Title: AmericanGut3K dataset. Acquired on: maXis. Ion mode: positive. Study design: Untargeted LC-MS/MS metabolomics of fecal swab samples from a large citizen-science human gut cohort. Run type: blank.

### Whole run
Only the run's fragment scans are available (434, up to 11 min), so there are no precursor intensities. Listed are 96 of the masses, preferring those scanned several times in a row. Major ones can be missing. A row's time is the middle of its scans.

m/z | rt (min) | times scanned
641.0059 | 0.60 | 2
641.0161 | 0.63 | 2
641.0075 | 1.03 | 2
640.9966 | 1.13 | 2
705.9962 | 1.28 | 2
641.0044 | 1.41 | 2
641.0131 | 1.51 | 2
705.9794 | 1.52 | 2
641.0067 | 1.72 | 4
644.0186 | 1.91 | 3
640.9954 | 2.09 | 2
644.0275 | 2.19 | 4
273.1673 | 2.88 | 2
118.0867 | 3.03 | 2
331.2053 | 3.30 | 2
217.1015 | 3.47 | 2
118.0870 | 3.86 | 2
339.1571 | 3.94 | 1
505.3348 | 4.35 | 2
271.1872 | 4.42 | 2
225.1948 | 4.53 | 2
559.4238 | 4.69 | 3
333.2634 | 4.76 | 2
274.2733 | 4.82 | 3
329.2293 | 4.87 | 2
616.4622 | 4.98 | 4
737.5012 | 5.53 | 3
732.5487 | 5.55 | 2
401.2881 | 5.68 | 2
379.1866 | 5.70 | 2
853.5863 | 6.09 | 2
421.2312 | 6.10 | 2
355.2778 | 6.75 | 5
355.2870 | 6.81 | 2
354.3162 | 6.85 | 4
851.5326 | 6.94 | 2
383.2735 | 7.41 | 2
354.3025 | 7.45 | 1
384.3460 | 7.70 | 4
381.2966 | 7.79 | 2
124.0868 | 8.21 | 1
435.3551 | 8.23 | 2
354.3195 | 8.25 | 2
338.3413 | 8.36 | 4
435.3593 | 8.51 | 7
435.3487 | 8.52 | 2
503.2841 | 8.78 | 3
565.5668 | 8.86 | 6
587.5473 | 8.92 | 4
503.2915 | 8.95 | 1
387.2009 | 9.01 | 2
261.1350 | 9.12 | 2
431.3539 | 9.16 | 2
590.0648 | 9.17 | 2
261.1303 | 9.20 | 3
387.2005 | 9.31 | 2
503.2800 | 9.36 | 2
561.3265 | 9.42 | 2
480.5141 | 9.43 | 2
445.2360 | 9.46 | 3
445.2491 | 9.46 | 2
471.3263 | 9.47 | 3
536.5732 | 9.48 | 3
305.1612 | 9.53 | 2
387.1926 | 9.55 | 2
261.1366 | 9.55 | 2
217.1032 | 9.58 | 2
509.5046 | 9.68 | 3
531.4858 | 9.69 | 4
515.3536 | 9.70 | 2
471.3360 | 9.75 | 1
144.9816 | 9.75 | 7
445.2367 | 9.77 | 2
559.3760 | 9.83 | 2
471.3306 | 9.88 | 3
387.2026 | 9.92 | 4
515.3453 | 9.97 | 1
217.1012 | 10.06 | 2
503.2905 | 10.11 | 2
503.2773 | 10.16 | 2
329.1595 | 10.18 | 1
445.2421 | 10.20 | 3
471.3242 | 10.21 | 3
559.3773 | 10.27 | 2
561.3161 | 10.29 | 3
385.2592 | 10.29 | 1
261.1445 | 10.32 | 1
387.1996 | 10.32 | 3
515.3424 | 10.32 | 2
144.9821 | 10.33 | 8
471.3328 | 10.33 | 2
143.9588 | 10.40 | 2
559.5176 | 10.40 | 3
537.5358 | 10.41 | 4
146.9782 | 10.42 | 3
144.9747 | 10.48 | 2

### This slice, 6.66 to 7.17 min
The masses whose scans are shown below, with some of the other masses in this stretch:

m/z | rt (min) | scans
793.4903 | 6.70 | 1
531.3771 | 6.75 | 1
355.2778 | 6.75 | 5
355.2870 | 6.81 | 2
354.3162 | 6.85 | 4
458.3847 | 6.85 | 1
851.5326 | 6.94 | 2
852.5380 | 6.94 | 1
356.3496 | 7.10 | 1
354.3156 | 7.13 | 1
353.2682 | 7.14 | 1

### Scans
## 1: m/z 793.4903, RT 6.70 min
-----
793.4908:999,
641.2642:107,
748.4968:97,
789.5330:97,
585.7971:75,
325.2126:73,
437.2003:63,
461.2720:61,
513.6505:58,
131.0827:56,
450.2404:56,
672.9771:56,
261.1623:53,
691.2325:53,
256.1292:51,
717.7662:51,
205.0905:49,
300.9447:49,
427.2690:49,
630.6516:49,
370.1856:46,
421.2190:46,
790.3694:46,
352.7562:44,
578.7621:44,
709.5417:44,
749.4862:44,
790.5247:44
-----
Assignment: The ion is C38H74NaO15+. Another ion of the same compound would help confirm this.

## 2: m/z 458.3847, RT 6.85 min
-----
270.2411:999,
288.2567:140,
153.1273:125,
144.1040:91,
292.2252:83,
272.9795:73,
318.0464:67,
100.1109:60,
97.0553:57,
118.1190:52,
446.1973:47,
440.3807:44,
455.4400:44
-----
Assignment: Tentative composition C26H52NO5+. This scan alone may not settle the call. Confidence 0.87.
Assigned peaks: 270.2411 C16H32NO2+; 153.1273 C10H17O+; 100.1109 C6H14N+

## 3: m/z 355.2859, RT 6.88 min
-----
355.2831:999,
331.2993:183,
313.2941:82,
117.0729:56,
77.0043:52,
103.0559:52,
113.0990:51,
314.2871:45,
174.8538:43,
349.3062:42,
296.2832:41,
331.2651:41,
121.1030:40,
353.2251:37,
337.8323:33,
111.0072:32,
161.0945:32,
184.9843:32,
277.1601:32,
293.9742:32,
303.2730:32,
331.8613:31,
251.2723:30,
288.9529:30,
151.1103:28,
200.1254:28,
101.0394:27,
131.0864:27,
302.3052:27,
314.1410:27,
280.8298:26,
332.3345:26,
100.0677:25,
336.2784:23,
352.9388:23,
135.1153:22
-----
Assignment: Tentative composition C21H39O4+. This scan alone may not settle the call.

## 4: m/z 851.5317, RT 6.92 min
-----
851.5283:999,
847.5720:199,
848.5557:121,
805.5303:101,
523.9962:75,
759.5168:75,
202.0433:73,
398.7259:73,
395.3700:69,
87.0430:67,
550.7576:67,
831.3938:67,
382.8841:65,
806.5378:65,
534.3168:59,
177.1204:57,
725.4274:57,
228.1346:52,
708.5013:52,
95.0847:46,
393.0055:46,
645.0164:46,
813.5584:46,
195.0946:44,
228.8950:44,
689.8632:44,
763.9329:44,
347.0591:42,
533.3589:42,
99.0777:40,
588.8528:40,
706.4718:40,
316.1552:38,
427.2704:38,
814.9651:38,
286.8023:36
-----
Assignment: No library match. No formula scored well. Small ions: 95.0847 C7H11+, 87.0430 C4H7O2+.

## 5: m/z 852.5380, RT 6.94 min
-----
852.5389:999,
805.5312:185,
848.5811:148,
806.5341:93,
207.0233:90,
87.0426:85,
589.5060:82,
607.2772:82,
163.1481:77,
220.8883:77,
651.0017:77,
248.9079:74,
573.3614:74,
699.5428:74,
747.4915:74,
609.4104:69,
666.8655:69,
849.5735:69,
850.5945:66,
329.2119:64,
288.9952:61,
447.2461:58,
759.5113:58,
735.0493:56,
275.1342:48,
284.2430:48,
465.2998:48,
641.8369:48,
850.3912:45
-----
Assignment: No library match. No formula scored well. Mass differences fit CH2O2 to 806.5341. Small ions: 163.1481 C12H19+.

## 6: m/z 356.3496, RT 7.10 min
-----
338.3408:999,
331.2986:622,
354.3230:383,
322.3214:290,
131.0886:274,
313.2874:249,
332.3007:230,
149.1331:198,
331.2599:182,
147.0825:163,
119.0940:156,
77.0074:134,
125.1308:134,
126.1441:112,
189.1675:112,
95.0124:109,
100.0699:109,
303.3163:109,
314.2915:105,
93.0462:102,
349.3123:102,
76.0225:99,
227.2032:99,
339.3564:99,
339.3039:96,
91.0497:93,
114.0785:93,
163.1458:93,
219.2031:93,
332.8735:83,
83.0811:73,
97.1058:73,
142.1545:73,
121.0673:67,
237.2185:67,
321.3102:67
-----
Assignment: The ion is C22H46NO2+. This scan alone may not settle the call. Some main peaks are unassigned, so the spectrum may be mixed.

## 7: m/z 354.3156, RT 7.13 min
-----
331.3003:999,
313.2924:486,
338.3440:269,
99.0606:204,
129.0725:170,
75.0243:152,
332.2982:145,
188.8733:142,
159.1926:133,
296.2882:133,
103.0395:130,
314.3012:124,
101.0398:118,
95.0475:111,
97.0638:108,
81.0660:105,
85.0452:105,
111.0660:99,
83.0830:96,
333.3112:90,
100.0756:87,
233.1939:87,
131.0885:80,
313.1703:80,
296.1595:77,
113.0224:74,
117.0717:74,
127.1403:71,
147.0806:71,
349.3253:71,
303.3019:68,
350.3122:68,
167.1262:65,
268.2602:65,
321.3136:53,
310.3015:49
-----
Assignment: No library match. No formula scored well. Small ions: 113.0224 C5H5O3+, 111.0660 C4H7N4+, 103.0395 C4H7O3+.

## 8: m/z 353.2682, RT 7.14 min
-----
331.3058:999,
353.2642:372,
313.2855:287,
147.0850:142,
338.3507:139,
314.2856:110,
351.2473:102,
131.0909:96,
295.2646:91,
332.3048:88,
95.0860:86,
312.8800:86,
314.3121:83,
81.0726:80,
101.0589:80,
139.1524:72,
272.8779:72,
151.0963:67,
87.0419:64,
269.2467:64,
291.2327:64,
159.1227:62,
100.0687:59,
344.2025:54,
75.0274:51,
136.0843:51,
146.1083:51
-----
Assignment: Tentative composition C19H38NaO4+. Another ion of the same compound would help confirm this. Some main peaks are unassigned, so the spectrum may be mixed.

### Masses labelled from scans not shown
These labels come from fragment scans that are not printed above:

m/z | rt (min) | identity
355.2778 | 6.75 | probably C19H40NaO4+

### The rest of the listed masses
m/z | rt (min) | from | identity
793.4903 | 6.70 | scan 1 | probably C38H74NaO15+
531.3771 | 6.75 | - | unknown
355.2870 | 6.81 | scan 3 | tentatively C21H39O4+
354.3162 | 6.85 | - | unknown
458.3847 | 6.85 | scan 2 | tentatively C26H52NO5+
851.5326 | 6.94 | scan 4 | unknown
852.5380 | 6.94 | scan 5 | unknown
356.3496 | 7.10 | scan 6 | probably C22H46NO2+ (the spectrum may be mixed)
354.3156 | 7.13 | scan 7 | unknown
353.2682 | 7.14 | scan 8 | tentatively C19H38NaO4+ (the spectrum may be mixed)